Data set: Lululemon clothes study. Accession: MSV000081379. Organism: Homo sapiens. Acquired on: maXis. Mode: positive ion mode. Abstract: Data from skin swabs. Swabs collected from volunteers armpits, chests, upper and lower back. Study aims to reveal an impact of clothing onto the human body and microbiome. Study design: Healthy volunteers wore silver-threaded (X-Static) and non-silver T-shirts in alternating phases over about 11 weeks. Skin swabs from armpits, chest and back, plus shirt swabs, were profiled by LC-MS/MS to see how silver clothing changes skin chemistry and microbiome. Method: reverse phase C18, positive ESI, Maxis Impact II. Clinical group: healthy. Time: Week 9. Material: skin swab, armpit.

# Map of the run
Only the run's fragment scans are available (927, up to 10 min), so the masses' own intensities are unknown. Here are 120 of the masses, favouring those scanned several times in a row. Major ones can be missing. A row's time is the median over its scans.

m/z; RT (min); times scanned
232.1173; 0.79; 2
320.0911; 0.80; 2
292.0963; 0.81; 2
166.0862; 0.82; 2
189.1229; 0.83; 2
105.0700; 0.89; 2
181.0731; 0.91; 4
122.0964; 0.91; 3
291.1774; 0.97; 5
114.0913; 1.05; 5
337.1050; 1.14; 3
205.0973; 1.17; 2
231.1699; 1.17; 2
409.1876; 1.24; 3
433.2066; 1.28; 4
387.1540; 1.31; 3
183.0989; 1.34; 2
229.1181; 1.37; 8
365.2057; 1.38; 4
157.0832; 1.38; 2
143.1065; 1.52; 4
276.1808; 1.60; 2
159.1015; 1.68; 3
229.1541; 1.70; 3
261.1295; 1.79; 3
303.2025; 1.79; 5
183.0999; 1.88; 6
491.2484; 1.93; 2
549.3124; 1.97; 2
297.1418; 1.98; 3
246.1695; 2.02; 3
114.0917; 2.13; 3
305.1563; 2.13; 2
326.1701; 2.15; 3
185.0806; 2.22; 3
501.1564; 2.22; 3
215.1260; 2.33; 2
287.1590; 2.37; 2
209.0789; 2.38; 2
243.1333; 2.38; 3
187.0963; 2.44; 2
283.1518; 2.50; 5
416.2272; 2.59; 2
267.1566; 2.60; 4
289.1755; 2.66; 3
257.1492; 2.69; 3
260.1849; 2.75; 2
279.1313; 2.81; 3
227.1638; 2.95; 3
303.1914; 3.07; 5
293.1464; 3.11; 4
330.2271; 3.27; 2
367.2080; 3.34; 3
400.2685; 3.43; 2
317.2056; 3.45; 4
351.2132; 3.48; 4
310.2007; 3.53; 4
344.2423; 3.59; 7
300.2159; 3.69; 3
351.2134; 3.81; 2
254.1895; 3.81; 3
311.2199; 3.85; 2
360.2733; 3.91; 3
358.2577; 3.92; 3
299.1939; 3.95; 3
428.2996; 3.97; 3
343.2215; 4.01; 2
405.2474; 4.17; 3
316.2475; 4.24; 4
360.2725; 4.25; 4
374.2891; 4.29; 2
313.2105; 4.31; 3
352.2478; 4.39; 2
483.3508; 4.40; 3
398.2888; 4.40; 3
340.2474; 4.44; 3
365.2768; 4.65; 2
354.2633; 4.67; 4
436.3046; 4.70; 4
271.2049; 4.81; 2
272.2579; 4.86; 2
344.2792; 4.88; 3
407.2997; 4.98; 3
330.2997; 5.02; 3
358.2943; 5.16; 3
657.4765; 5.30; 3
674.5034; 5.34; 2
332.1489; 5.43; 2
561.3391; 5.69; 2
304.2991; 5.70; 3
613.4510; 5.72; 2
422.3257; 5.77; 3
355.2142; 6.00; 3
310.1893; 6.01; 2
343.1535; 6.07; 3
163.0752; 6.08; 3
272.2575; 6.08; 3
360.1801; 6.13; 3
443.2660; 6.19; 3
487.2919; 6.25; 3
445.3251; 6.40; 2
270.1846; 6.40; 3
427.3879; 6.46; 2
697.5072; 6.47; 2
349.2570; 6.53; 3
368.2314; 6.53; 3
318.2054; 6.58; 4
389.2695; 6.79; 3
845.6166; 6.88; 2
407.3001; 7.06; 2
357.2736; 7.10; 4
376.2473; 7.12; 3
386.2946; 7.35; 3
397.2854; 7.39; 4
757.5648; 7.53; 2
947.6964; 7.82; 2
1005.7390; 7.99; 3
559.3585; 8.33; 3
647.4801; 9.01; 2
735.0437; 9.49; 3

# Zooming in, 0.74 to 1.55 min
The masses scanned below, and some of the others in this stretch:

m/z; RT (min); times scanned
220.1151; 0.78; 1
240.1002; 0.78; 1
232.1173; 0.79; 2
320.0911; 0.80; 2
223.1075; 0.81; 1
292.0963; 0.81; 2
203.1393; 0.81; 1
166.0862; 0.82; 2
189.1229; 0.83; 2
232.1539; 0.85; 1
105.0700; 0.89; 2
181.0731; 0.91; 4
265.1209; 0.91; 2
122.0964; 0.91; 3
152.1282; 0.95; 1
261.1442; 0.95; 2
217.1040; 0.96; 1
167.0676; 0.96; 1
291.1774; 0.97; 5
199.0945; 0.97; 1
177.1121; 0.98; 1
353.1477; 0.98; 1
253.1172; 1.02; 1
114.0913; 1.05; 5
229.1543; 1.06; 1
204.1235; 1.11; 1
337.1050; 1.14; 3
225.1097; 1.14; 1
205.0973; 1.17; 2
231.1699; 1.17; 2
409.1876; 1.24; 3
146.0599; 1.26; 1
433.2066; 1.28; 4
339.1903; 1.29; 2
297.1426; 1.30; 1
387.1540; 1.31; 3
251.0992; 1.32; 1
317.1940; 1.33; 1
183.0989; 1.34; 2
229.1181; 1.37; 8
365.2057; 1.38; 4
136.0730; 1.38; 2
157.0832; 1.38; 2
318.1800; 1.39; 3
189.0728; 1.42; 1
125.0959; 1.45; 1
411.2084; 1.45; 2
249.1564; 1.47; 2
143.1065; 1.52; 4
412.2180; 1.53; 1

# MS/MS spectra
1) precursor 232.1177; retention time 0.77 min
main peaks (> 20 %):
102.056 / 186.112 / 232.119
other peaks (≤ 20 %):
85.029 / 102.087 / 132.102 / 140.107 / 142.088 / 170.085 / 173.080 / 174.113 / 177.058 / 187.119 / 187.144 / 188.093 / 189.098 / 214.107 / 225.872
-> Ion C10H18NO5+, likely [M+H]+ of C10H17NO5; structure open. Likely class: Carboxylic acids and derivatives.
Annotated peaks: 85.029 = C4H5O2+; 102.056 = C4H8NO2+; 132.102 = C6H14NO2+; 140.107 = C8H14NO+ (C2H4O4 lost); 142.088 = C7H12NO2+ (C3H6O3 lost); 173.080 = C8H13O4+ (C2H5NO lost); 174.113 = C8H16NO3+ (C2H2O2 lost); 186.112 = C9H16NO3+ (CH2O2 lost); 188.093 = C8H14NO4+ (C2H4O lost); 214.107 = C10H16NO4+ (H2O lost); 232.119 = C10H18NO5+ (precursor)

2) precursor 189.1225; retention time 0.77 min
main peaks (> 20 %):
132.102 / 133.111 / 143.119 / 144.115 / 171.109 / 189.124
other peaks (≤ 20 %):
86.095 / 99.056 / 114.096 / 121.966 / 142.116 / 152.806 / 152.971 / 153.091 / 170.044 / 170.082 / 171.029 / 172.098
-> Ion C8H17N2O3+, likely [M+H]+ of C8H16N2O3; structure open. Likely class: Carboxylic acids and derivatives.
Annotated peaks: 86.095 = C5H12N+; 99.056 = C4H7N2O+ (C4H10O2 lost); 132.102 = C6H14NO2+ (C2H3NO lost); 143.119 = C7H15N2O+ (CH2O2 lost); 172.098 = C8H14NO3+ (NH3 lost); 189.124 = C8H17N2O3+ (precursor)
Chance of each structure for C8H16N2O3 [M+H]+: Gly-Leu, CC(C)CC(NC(=O)CN)C(=O)O (43%); Gly-Ile, CCC(C)C(NC(=O)CN)C(=O)O (5%); something else (52%)

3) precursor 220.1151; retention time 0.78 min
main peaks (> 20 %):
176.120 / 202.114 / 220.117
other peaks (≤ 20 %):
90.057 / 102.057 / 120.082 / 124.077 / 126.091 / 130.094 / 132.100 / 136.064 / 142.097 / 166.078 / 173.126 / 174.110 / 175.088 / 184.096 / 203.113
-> The ion is C9H18NO5+. This scan alone may not settle the call.

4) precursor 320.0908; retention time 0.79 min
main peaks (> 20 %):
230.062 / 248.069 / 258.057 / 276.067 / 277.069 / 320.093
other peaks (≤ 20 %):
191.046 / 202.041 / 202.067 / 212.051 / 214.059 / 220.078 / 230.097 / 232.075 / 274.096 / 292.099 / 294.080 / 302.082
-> Best ion formula, uncertain: C19H14NO4+.
Annotated peaks: 202.067 = C15H8N+; 220.078 = C15H10NO+; 230.097 = C17H12N+ (C2H2O4 lost); 232.075 = C16H10NO+ (C3H4O3 lost); 248.069 = C16H10NO2+ (C3H4O2 lost); 276.067 = C17H10NO3+ (C2H4O lost); 292.099 = C18H14NO3+ (CO lost); 302.082 = C19H12NO3+ (H2O lost); 320.093 = C19H14NO4+ (precursor)

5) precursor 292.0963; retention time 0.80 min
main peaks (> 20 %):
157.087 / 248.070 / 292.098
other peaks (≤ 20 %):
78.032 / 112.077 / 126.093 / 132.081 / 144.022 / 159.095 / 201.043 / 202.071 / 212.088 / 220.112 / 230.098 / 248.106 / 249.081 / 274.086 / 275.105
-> Best ion formula, uncertain: C18H14NO3+.
Annotated peaks: 220.112 = C16H14N+ (C2O3 lost); 230.098 = C17H12N+ (CH2O3 lost); 248.070 = C16H10NO2+ (C2H4O lost); 248.106 = C17H14NO+ (CO2 lost); 274.086 = C18H12NO2+ (H2O lost); 292.098 = C18H14NO3+ (precursor)
Chance of each structure for C18H13NO3 [M+H]+: O=C1c2ccccc2-c2c1c1ccccc1c(=O)n2CCO (19%); something else (81%)

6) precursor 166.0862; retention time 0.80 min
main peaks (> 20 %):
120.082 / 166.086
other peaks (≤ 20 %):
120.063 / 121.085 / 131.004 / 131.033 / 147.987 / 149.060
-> Tentatively Phenylalanine, NC(Cc1ccccc1)C(=O)O (C9H11NO2, [M+H]+).
Annotated peaks: 120.082 = C8H10N+ (CH2O2 lost); 149.060 = C9H9O2+ (NH3 lost); 166.086 = C9H12NO2+ (precursor)
Chance of each structure for C9H11NO2 [M+H]+: Phenylalanine, NC(Cc1ccccc1)C(=O)O (53%); something else (47%)

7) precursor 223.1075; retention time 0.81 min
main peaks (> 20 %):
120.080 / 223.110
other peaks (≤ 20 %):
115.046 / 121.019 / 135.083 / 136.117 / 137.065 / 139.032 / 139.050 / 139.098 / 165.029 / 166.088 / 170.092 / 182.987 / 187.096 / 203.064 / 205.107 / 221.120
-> Best ion formula, uncertain: C11H15N2O3+.

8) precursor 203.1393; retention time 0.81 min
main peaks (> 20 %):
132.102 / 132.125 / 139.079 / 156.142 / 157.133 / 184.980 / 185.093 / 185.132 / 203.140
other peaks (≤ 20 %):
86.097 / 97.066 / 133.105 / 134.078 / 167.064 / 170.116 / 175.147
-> Ion C9H19N2O3+, likely [M+H]+ of C9H18N2O3; structure open.

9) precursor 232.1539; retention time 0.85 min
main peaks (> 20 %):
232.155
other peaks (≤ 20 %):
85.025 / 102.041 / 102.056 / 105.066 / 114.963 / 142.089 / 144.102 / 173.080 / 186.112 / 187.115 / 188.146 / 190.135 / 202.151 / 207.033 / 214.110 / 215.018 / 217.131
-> Best ion formula, uncertain: C11H22NO4+. This scan alone may not settle the call.

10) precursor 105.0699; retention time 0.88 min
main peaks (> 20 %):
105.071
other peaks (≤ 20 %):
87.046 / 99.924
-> The ion is C8H9+. This scan alone may not settle the call.

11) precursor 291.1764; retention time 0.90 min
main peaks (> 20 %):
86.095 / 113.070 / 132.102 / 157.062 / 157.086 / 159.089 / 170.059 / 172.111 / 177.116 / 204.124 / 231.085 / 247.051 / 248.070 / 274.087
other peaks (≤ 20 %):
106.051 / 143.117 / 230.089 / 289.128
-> Low-mass fragments fit 86.095 C5H12N+.

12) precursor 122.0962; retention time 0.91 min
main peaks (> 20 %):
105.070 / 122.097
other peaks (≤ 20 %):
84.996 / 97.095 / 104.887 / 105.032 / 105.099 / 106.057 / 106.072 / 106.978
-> The ion is C8H12N+. This scan alone may not settle the call.
Annotated peaks: 105.070 = C8H9+ (NH3 lost); 122.097 = C8H12N+ (precursor)

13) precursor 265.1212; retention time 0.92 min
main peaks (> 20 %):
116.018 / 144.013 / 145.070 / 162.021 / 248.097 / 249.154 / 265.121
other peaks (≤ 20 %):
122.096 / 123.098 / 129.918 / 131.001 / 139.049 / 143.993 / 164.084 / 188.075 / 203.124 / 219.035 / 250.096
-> Best ion formula, uncertain: C10H21N2O4S+. This scan alone may not settle the call.
Annotated peaks: 116.018 = C4H6NOS+; 122.096 = C8H12N+; 139.049 = C6H7N2O2+; 144.013 = C5H6NO2S+; 145.070 = C7H13OS+; 162.021 = C5H8NO3S+; 188.075 = C8H14NO2S+ (C2H7NO2 lost); 203.124 = C9H19N2OS+ (CH2O3 lost); 248.097 = C10H18NO4S+ (NH3 lost); 265.121 = C10H21N2O4S+ (precursor)

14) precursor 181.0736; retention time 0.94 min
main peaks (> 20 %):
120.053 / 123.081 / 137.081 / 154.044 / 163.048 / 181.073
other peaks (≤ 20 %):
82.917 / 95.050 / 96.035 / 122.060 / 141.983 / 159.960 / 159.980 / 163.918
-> Best ion formula, uncertain: C7H9N4O2+. This scan alone may not settle the call.

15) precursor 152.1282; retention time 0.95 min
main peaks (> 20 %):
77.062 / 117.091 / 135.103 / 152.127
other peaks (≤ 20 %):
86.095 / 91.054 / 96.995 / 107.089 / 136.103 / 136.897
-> Ion C6H18NO3+, likely [M+NH4]+ of C6H14O3; structure open.
Annotated peaks: 117.091 = C6H13O2+ (H2O + NH3 lost); 135.103 = C6H15O3+ (NH3 lost); 152.127 = C6H18NO3+ (precursor)
Chance of each structure for C6H14O3 [M+NH4]+: 1,1'-oxydi-2-propanol, CC(O)COCC(C)O (17%); poly(propylene glycol) macromolecule, CC(O)COC(C)CO (12%); 3-(3-hydroxypropoxy)propan-1-ol, OCCCOCCCO (7%); something else (64%)

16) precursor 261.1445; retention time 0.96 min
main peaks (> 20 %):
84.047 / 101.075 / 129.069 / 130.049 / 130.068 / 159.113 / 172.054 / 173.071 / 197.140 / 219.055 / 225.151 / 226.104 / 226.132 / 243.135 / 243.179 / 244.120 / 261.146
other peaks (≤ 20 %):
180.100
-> The ion is C11H21N2O5+.

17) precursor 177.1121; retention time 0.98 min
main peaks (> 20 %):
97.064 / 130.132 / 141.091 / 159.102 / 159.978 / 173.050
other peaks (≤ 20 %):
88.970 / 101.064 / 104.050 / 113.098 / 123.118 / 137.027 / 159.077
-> Ion C8H17O4+, likely [M+H]+ of C8H16O4; structure open.
Annotated peaks: 97.064 = C6H9O+; 113.098 = C7H13O+ (CH2O2 + H2O lost); 141.091 = C8H13O2+ (2 H2O lost); 159.102 = C8H15O3+ (H2O lost)
Chance of each structure for C8H16O4 [M+H]+: 2,3,5,6-tetramethyl-1,4-dioxane-2,5-diol, CC1OC(C)(O)C(C)OC1(C)O (12%); 5,6,7-trihydroxyoctan-2-one, CC(=O)CCC(O)C(O)C(C)O (5%); something else (83%)

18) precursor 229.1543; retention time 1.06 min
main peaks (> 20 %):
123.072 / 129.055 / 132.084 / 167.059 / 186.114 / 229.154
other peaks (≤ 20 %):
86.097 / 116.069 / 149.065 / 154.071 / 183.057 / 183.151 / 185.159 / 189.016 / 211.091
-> The ion is C11H21N2O3+. This scan alone may not settle the call.

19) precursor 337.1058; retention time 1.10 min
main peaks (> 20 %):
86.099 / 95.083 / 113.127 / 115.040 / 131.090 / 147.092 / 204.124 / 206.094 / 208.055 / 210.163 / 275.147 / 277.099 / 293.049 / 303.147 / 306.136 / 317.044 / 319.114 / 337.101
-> The ion is C18H18NaO5+. This ion alone may not settle the call. Some main peaks are unassigned, so the spectrum may be mixed.

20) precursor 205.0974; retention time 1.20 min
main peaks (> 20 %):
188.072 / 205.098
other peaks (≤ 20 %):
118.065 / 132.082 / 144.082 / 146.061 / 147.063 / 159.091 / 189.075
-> Neutral formula C11H12N2O2 ([M+H]+); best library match Tryptophan, SMILES c1ccc2[nH]cc(CC(N)C(=O)O)c2c1. The isomer O=C(O)CNCc1c[nH]c2ccccc12 fits about as well. Class: Indoles and derivatives.
Annotated peaks: 118.065 = C8H8N+ (C3H5NO2 lost); 132.082 = C9H10N+ (C2H3NO2 lost); 144.082 = C10H10N+ (CH3NO2 lost); 146.061 = C9H8NO+ (C2H5NO lost); 159.091 = C10H11N2+ (CH2O2 lost); 188.072 = C11H10NO2+ (NH3 lost); 205.098 = C11H13N2O2+ (precursor)

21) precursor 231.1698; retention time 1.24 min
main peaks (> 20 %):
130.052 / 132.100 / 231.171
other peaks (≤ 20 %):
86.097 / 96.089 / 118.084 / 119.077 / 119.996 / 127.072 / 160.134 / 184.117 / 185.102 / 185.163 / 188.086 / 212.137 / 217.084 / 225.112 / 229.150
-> Best ion formula, uncertain: C11H23N2O3+.

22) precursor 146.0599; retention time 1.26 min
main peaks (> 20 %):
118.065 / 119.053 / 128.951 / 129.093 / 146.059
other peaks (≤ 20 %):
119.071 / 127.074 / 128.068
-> Best ion formula, uncertain: C9H8NO+. May be an in-source fragment.

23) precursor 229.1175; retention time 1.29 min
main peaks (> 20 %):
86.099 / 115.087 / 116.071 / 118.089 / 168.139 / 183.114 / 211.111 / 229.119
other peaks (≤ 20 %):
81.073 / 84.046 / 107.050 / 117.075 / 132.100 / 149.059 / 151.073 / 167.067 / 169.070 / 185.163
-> Ion C10H17N2O4+, likely [M+H]+ of C10H16N2O4; structure open.

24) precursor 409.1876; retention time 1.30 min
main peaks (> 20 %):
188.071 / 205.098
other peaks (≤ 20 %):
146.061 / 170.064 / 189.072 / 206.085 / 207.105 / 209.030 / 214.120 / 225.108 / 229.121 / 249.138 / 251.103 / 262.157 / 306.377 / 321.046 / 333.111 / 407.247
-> Elutes with scan 20, and together they fit one molecule, C11H12N2O2, as [M+H]+ there and [2M+H]+ here. The ion is then C22H25N4O4+.
Annotated peaks: 146.061 = C9H8NO+; 188.071 = C11H10NO2+; 205.098 = C11H13N2O2+; 209.030 = C7H5N4O4+; 214.120 = C9H16N3O3+; 251.103 = C12H15N2O4+

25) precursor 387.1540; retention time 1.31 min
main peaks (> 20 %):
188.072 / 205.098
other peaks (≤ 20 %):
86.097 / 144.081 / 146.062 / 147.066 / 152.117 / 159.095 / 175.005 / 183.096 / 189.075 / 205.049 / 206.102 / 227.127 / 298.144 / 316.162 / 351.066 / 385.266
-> Best ion formula, uncertain: C20H23N2O6+. This scan alone may not settle the call.
Annotated peaks: 86.097 = C5H12N+; 144.081 = C10H10N+; 146.062 = C9H8NO+; 147.066 = C6H11O4+; 183.096 = C5H15N2O5+; 188.072 = C11H10NO2+; 205.049 = C11H9O4+; 205.098 = C11H13N2O2+; 227.127 = C12H19O4+; 298.144 = C18H20NO3+ (C2H3NO3 lost)

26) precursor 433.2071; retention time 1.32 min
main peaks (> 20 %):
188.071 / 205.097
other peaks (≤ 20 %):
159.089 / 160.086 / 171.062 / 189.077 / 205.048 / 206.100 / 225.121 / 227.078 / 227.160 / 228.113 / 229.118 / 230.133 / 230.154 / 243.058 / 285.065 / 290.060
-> Best ion formula, uncertain: C26H29N2O4+. This scan alone may not settle the call.
Annotated peaks: 188.071 = C11H10NO2+; 205.048 = C11H9O4+; 205.097 = C11H13N2O2+; 225.121 = C11H17N2O3+; 229.118 = C10H17N2O4+; 230.154 = C15H20NO+

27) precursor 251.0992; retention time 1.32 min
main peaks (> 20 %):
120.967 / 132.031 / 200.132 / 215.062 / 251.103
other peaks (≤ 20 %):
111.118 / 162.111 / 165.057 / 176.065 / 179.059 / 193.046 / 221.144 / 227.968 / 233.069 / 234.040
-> Elutes with scan 23, and together they fit one molecule, C10H16N2O4, as [M+H]+ there and [M+Na]+ here. The ion is then C10H16N2NaO4+.

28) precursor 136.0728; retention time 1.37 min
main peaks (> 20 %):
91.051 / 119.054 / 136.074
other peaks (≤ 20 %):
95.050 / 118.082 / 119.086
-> Best ion formula, uncertain: C6H11NNaO+.

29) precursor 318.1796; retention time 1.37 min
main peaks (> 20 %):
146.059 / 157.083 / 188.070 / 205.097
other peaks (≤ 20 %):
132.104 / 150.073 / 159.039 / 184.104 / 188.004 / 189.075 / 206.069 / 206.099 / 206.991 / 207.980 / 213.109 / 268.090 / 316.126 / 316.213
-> Ion C17H24N3O3+, likely [M+H]+ of C17H23N3O3; structure open. Likely class: Carboxylic acids and derivatives.
Annotated peaks: 146.059 = C9H8NO+; 188.070 = C11H10NO2+; 205.097 = C11H13N2O2+
Chance of each structure for C17H23N3O3 [M+H]+: H-ile-trp-oh, CCC(C)C(N)C(=O)NC(Cc1c[nH]c2ccccc12)C(=O)O (16%); 2-(6-aminohexanoylamino)-3-(1H-indol-3-yl)propanoic acid, NCCCCCC(=O)NC(Cc1c[nH]c2ccccc12)C(=O)O (in silico) (5%); Leu-Trp, CC(C)CC(N)C(=O)NC(Cc1c[nH]c2ccccc12)C(=O)O (4%); something else (75%)

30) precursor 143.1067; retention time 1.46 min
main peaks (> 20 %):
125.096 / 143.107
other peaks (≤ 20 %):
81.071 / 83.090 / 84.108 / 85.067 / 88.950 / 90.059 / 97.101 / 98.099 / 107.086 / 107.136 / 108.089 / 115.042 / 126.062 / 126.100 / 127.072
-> Ion C8H15O2+, likely [M+H]+ of C8H14O2; structure open. This scan alone may not settle the call.
Annotated peaks: 81.071 = C6H9+ (C2H6O2 lost); 97.101 = C7H13+ (CH2O2 lost); 107.086 = C8H11+ (2 H2O lost); 125.096 = C8H13O+ (H2O lost); 143.107 = C8H15O2+ (precursor)
Chance of each structure for C8H14O2 [M+H]+: gamma-Octanolactone, CCCCC1CCC(=O)O1 (7%); octane-2,7-dione, CC(=O)CCCCC(C)=O (4%); 2,2,5,5-tetramethyloxolan-3-one, CC1(C)CC(=O)C(C)(C)O1 (3%); 9-oxabicyclo[3.3.1]nonan-2-ol, OC1CCC2CCCC1O2 (3%); something else (83%)

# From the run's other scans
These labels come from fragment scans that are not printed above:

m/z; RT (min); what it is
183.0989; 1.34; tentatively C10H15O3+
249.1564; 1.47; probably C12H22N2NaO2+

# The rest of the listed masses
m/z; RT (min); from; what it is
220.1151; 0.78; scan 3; probably C9H18NO5+
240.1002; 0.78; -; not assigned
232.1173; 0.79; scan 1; probably C10H17NO5 [M+H]+
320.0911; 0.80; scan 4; tentatively C19H14NO4+
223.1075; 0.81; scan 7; tentatively C11H15N2O3+
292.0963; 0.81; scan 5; tentatively C18H14NO3+
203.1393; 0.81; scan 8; probably C9H18N2O3 [M+H]+
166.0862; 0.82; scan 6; tentatively Phenylalanine, C9H11NO2 [M+H]+
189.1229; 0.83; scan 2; probably C8H16N2O3 [M+H]+
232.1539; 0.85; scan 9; tentatively C11H22NO4+
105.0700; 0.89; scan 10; probably C8H9+
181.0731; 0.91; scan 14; tentatively C7H9N4O2+
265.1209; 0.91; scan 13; tentatively C10H21N2O4S+
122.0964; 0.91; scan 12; probably C8H12N+
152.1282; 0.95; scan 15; probably C6H14O3 [M+NH4]+
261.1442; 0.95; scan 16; probably C11H21N2O5+
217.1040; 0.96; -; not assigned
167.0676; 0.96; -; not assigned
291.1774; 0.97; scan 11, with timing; probably [2M+Na]+ of the molecule that gives 152.1282 (C6H14O3)
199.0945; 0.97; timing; probably [M+Na]+ of the molecule that gives 177.1121 (C8H16O4)
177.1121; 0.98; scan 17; probably C8H16O4 [M+H]+
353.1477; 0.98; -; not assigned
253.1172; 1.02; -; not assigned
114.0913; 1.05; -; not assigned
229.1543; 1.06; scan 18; probably C11H21N2O3+
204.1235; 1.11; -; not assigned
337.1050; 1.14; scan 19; probably C18H18NaO5+ (the spectrum may be mixed)
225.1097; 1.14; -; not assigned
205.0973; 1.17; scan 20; putatively Tryptophan or an isomer, C11H12N2O2 [M+H]+
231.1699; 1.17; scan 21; tentatively C11H23N2O3+
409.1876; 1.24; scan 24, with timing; probably [2M+H]+ of the molecule that gives 205.0973 (putatively Tryptophan or an isomer)
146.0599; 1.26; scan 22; tentatively C9H8NO+
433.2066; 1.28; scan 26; tentatively C26H29N2O4+
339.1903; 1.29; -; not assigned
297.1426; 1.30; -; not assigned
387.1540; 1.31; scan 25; tentatively C20H23N2O6+
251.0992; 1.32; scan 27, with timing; probably [M+Na]+ of the molecule that gives 229.1181 (C10H16N2O4)
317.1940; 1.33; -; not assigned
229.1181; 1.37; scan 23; probably C10H16N2O4 [M+H]+
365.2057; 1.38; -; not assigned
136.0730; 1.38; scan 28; tentatively C6H11NNaO+
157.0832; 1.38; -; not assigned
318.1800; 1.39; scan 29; probably C17H23N3O3 [M+H]+
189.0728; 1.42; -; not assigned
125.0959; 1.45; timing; probably [M+H-H2O]+ of the molecule that gives 143.1065 (C8H14O2)
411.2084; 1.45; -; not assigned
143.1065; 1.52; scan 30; probably C8H14O2 [M+H]+
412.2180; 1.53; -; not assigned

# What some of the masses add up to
- At 0.95 min, 2 masses probably come from one molecule, C6H14O3: 152.1282 [M+NH4]+ and 291.1774 [2M+Na]+.
- At 0.98 min, 2 masses probably come from one molecule, C8H16O4: 177.1121 [M+H]+ and 199.0945 [M+Na]+.
- At 1.17 min, 2 masses probably come from one molecule, putatively Tryptophan or an isomer (C11H12N2O2): 205.0973 [M+H]+ and 409.1876 [2M+H]+.
- At 1.37 min, 2 masses probably come from one molecule, C10H16N2O4: 229.1181 [M+H]+ and 251.0992 [M+Na]+.
- At 1.52 min, 2 masses probably come from one molecule, C8H14O2: 143.1065 [M+H]+ and 125.0959 [M+H-H2O]+.